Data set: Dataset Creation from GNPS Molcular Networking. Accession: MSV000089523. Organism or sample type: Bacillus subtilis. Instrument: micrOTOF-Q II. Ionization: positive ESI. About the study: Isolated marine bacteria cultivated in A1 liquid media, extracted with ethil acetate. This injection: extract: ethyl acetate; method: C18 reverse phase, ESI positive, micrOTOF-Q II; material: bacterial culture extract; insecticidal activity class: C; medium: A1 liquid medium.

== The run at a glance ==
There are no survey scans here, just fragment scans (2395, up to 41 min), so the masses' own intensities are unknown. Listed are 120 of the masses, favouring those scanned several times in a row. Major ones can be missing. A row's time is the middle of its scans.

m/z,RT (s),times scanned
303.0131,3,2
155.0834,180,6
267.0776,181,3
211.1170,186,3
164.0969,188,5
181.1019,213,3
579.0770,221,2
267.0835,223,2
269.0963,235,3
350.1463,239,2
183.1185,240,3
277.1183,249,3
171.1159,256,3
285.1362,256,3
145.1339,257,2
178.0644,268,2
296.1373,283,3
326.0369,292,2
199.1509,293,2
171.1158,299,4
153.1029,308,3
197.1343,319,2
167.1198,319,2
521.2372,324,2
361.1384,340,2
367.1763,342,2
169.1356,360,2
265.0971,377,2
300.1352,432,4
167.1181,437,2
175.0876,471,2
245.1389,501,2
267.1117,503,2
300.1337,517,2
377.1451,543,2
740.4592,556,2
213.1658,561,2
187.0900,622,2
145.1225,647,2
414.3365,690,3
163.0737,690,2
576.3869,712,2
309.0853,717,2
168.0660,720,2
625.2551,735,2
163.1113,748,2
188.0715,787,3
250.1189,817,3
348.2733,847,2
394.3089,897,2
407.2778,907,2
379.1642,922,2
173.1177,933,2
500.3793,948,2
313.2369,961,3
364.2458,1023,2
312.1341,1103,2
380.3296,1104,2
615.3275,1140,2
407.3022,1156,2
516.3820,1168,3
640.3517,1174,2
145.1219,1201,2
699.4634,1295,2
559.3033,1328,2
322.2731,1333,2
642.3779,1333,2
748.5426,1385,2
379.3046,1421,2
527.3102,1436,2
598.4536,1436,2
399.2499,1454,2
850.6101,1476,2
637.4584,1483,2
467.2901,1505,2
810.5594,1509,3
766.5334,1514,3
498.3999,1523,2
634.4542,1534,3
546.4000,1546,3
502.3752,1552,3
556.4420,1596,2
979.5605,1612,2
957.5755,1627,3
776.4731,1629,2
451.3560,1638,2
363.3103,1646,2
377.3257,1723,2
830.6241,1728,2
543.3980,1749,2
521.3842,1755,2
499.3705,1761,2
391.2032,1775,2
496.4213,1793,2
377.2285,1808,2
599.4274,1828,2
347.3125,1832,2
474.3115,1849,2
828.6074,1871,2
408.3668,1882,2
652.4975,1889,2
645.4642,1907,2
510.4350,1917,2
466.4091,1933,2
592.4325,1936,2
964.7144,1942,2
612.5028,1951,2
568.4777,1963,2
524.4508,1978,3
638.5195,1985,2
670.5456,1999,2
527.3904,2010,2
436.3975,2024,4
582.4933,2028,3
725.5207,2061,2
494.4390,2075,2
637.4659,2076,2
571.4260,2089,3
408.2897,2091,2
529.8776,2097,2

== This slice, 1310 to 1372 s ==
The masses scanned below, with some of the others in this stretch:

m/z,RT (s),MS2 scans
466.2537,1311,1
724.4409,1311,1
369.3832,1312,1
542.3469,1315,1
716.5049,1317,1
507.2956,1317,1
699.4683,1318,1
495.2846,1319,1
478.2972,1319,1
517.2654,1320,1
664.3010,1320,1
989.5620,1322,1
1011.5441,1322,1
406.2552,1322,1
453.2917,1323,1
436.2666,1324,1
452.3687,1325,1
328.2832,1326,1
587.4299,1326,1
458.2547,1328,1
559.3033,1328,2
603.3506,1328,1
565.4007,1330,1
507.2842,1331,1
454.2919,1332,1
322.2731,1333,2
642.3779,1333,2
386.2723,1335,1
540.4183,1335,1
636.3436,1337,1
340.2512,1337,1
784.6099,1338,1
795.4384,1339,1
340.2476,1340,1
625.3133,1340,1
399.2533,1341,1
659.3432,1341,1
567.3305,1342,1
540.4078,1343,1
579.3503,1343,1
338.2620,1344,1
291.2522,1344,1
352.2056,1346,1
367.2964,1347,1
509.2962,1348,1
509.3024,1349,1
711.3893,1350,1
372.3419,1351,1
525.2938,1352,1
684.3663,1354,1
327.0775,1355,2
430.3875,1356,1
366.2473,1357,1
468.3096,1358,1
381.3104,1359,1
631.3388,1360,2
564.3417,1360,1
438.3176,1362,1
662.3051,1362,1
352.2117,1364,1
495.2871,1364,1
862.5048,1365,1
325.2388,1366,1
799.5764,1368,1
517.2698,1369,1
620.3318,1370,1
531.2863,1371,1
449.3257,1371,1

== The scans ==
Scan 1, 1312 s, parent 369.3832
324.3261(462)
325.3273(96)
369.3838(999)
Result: [M+H]+ of C23H48N2O; probably Stearamidopropyl dimethylamine, CCCCCCCCCCCCCCCCCC(=O)NCCCN(C)C or a near isomer.
Peaks:
369.3838 C23H49N2O+ (precursor)
324.3261 C21H42NO+ (C2H7N lost)

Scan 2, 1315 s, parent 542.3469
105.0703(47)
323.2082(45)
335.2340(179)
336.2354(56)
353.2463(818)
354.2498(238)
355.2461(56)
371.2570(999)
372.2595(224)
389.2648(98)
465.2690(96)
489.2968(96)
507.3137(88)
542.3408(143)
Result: Likely formula C32H44O6 ([M+NH4]+, ion C32H48NO6+). Class: Steroids and steroid derivatives.
Peaks:
542.3408 C32H48NO6+ (precursor)
489.2968 C32H41O4+ (2 H2O + NH3 lost)
389.2648 C24H37O4+
371.2570 C24H35O3+
355.2461 C20H35O5+
353.2463 C24H33O2+
335.2340 C24H31O+
105.0703 C8H9+

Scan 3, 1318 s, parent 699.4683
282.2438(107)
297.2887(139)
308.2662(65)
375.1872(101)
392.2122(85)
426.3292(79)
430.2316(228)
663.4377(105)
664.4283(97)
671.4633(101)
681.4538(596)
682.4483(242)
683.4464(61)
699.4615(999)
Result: Precursor loses H2O to 681.4538, H2O + NH3 to 664.4283. Candidate ion formulas, none certain: C37H68N2O8P+, score 0.22. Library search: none.

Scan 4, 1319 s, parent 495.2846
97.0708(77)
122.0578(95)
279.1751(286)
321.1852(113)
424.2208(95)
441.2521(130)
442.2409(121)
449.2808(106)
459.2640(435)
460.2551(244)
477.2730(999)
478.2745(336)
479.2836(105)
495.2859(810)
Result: Likely formula C29H38N2O5 ([M+H]+, ion C29H39N2O5+).
Peaks:
495.2859 C29H39N2O5+ (precursor)
477.2730 C29H37N2O4+ (H2O lost)
459.2640 C29H35N2O3+ (2 H2O lost)
449.2808 C28H37N2O3+ (CH2O2 lost)
441.2521 C29H33N2O2+ (3 H2O lost)
321.1852 C22H25O2+
279.1751 C20H23O+
122.0578 C7H8NO+

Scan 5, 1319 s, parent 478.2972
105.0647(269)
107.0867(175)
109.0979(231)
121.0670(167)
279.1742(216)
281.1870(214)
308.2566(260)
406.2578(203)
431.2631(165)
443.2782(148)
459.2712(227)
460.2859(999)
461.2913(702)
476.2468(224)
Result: Precursor loses H2O to 460.2859. Small ions: 107.0867 C8H11+. No confident formula. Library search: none.

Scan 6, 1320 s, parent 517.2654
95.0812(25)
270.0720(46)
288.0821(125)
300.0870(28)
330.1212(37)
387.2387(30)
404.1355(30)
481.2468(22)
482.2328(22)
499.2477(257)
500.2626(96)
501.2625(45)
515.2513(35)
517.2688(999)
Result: Composition C29H38N2NaO5+; not identified further. This ion alone may not settle the call.
Peaks:
517.2688 C29H38N2NaO5+ (precursor)
300.0870 C16H14NO5+
288.0821 C13H15NNaO5+

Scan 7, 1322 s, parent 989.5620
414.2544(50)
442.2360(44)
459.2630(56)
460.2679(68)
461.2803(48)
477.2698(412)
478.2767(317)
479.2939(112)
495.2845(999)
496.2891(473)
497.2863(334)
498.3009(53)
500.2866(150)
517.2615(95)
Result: Ion formula probably C58H77N4O10+.

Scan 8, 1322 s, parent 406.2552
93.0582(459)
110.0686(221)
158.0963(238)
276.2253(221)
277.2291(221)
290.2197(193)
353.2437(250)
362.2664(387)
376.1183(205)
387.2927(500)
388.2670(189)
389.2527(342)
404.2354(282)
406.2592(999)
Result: Small ions: 158.0963 C11H12N+. No confident formula. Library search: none.

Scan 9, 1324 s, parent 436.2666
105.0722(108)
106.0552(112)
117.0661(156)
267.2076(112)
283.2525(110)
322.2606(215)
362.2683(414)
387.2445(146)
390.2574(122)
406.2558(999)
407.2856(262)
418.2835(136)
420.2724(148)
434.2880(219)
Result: Precursor loses CH2O to 406.2558, CH2O2 to 390.2574. No confident formula. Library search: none.

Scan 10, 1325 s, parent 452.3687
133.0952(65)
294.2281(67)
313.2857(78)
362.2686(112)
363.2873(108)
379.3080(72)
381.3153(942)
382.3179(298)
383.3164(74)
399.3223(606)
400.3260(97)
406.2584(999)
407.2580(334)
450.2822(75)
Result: Small ions: 133.0952 C5H13N2O2+. No confident formula. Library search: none.

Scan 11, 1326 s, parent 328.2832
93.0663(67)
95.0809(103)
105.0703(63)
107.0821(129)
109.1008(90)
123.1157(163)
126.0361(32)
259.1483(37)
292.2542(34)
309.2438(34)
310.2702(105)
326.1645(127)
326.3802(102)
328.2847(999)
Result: Ion formula probably C19H38NO3+.

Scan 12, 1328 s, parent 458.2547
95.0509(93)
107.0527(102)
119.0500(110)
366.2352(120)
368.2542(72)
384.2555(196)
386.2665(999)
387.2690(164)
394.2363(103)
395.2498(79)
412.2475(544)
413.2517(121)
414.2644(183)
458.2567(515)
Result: Ion formula probably C26H36NO6+.
Peaks:
458.2567 C26H36NO6+ (precursor)
414.2644 C25H36NO4+ (CO2 lost)
412.2475 C25H34NO4+ (CH2O2 lost)
394.2363 C25H32NO3+ (CH2O2 + H2O lost)
386.2665 C24H36NO3+ (C2O3 lost)
384.2555 C24H34NO3+ (C2H2O3 lost)
119.0500 C8H7O+

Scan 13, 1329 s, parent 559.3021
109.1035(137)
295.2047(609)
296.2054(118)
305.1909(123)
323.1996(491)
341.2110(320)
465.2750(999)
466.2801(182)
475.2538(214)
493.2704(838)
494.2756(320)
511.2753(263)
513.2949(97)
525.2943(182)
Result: Candidate ion formulas, none certain: C30H43N2O8+, score 0.32. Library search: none.

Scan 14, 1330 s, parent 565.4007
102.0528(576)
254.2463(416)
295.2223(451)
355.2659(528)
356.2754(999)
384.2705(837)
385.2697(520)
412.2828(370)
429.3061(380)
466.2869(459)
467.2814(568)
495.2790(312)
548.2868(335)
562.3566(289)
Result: Small ions: 102.0528 C4H8NO2+. No confident formula. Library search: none.

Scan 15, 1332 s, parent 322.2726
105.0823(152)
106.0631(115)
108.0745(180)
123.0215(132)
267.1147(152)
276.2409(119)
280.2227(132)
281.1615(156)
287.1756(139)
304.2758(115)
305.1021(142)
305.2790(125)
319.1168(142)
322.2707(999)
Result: Ion formula probably C20H36NO2+. A better scan would help confirm this. Some main peaks are unassigned, so the spectrum may be mixed.

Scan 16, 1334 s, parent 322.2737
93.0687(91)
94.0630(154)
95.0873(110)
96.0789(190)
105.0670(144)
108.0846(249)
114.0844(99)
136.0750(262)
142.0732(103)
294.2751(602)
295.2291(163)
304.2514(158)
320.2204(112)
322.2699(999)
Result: Ion formula probably C20H36NO2+.

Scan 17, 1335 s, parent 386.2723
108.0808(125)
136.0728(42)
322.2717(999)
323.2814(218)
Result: Candidate ion formulas, none certain: C21H40NO3S+, score 0.70. Top candidate: [M+H]+ of C21H39NO3S. If C21H40NO3S+: fragment formulas: 322.2717 C20H36NO2+, 108.0808 C7H10N+. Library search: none.

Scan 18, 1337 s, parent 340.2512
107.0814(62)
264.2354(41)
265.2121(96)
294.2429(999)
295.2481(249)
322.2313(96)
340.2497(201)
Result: Precursor loses CH2O2 to 294.2429. Candidate ion formulas, none certain: C19H34NO4+, score 0.49. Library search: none.

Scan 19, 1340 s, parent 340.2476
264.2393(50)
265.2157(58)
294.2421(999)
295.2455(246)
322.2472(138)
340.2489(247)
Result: Ion formula probably C19H34NO4+.
Ranked candidates for C19H33NO4 [M+H]+:
CCOC1CC(NC(=O)C2CCC(C(C)C)CC2)(C(=O)O)C1(C)C: 0.14
none of these: 0.86
Peaks:
340.2489 C19H34NO4+ (precursor)
294.2421 C18H32NO2+ (CH2O2 lost)
265.2157 C17H29O2+ (C2H5NO2 lost)

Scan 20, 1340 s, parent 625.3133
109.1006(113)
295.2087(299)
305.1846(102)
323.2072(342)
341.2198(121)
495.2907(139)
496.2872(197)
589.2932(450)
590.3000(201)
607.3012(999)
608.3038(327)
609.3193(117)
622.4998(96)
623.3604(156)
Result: Precursor loses H2O to 607.3012, 2 H2O to 589.2932. Candidate ion formulas, none certain: C37H46NaO7+, score 0.63; C34H45N2O9+, score 0.24. Top candidate: [M+Na]+ of C37H46O7. If C37H46NaO7+: fragments: 607.3012 C37H44NaO6+, 495.2907 C34H39O3+, 323.2072 C15H31O7+, 305.1846 C20H26NaO+, 295.2087 C14H31O6+, 109.1006 C8H13+. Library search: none.

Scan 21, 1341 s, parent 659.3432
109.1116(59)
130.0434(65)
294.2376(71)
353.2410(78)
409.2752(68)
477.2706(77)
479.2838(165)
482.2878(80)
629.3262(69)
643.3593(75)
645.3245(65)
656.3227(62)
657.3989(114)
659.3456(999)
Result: Precursor loses CH2O to 629.3262. No confident formula. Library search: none.

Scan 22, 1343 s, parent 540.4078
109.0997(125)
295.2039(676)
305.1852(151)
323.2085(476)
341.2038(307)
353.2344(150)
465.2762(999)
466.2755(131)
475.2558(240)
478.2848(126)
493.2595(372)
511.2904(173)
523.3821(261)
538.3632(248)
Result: Precursor loses NH3 to 523.3821. No confident formula. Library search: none.

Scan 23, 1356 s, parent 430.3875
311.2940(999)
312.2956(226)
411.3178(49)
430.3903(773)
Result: [M]+ of C25H52NO4; a weak lead is bis(2-hydroxyethyl)-methyl-(2-octadecanoyloxyethyl)azanium, CCCCCCCCCCCCCCCCCC(=O)OCC[N+](C)(CCO)CCO or something close to it.
Peaks:
430.3903 C25H52NO4+ (precursor)
311.2940 C20H39O2+

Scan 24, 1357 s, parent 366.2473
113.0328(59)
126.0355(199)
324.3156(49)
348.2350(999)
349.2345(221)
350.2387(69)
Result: Ion formula probably C21H36NO2S+.
Peaks:
348.2350 C21H34NOS+ (H2O lost)
126.0355 C6H8NS+

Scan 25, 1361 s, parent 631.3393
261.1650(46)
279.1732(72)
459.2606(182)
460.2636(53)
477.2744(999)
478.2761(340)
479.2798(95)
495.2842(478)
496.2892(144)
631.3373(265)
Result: Candidate ion formulas, none certain: C37H47N2O7+, score 0.18; C30H52N2O10P+, score 0.09. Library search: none.

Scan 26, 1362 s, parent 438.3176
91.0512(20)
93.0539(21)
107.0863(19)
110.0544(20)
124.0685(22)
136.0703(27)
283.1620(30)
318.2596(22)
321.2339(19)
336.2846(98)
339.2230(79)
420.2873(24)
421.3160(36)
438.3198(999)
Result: Small ions: 107.0863 C8H11+, 93.0539 C3H9O3+. No confident formula. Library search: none.

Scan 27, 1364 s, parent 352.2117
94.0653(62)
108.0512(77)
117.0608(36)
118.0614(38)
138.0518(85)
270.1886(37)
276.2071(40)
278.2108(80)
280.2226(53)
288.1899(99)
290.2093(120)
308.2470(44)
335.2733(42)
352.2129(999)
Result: Precursor loses C2H2O3 to 278.2108. Small ions: 94.0653 C6H8N+. No confident formula. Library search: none.

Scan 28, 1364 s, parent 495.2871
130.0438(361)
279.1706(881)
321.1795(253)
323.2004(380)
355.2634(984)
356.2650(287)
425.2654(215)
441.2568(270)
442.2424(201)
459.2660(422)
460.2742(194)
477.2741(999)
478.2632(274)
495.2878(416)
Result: Ion formula probably C29H39N2O5+.
Ranked candidates:
CC12CCC3C(CCC4(O)CC(O)CCC34C=NNc3ccccc3)C1(O)CCC2C1=CC(=O)OC1 as [M+H]+: 0.13
CC12CCC3C(CCC4(O)CC(O)CCC34C=NCc3ccncc3)C1(O)CCC2C1=CC(=O)OC1 as [M+H]+: 0.08
Dihydromaltophilin, CCC1CC2CC3C4CC=CC(=O)NCCC(O)C5NC(=O)C(=C(O)C=CC4CC(O)C3C2C1C)C5=O as [M+H-H2O]+: 0.05
CC12CCC3C(CCC4(O)CC(O)CCC34C=NCc3cccnc3)C1(O)CCC2C1=CC(=O)OC1 as [M+H]+: 0.04
none of these: 0.70
Peaks:
495.2878 C29H39N2O5+ (precursor)
477.2741 C29H37N2O4+ (H2O lost)
459.2660 C29H35N2O3+ (2 H2O lost)
441.2568 C27H37O5+ (C2H2N2 lost)
425.2654 C27H37O4+ (C2H2N2O lost)
355.2634 C24H35O2+
323.2004 C22H27O2+
321.1795 C17H25N2O4+

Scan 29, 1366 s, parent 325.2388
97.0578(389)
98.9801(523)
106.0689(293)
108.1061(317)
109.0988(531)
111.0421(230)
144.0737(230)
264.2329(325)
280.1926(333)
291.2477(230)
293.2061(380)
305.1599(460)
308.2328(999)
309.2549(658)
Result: Precursor loses H2S to 291.2477. No confident formula. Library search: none.

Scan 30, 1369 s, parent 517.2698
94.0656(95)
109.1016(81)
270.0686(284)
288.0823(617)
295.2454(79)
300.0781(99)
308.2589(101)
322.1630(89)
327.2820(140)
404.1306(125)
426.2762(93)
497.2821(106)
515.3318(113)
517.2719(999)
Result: Small ions: 109.1016 C8H13+, 94.0656 C6H8N+. No confident formula. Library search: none.

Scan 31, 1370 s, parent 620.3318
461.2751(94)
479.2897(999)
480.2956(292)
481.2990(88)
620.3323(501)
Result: Candidate ion formulas, none certain: C35H46N3O7+, score 0.09; C29H50NO13+, score 0.08. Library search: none.

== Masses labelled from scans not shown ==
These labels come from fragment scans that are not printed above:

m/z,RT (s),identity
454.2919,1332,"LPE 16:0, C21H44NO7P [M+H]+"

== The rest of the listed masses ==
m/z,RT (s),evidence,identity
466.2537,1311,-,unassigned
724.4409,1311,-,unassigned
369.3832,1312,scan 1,"likely Stearamidopropyl dimethylamine or an isomer, C23H48N2O [M+H]+, usually a lab contaminant"
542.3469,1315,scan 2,probably C32H44O6 [M+NH4]+
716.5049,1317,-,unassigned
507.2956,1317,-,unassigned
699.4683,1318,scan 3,unassigned
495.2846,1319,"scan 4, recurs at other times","probably C29H38N2O5 [M+H]+ (perhaps background, or a peak's tail)"
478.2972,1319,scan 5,unassigned
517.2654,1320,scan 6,probably C29H38N2NaO5+
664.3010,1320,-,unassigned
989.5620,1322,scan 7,tentatively C58H77N4O10+
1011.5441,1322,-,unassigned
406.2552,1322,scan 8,unassigned
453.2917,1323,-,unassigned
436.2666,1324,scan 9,unassigned
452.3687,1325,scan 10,unassigned
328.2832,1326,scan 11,tentatively C19H38NO3+
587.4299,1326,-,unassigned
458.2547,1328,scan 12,tentatively C26H36NO6+
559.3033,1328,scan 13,unassigned
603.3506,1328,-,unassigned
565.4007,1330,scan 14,unassigned
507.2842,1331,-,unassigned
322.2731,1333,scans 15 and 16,tentatively C20H36NO2+ (the spectrum may be mixed)
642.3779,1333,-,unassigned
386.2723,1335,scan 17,unassigned
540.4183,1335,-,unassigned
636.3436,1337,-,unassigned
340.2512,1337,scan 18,unassigned
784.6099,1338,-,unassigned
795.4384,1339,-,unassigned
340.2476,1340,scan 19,tentatively C19H34NO4+
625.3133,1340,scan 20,unassigned
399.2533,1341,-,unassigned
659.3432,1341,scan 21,unassigned
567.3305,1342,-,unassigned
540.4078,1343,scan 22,unassigned
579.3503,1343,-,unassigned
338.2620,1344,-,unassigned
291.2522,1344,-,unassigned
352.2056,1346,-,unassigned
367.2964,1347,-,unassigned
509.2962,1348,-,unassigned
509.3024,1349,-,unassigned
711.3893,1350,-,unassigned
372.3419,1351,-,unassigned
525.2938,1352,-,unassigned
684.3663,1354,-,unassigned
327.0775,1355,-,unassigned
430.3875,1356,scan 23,"tentatively bis(2-hydroxyethyl)-methyl-(2-octadecanoyloxyethyl)azanium or an isomer, C25H52NO4 [M]+, usually a lab contaminant"
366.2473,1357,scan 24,tentatively C21H36NO2S+
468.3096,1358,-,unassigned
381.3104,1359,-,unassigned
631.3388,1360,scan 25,unassigned
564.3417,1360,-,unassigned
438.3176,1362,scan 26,unassigned
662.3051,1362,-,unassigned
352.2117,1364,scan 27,unassigned
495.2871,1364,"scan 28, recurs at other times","tentatively C29H39N2O5+ (perhaps background, or a peak's tail)"
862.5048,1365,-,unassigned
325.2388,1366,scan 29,unassigned
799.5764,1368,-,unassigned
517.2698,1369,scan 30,unassigned
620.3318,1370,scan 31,unassigned
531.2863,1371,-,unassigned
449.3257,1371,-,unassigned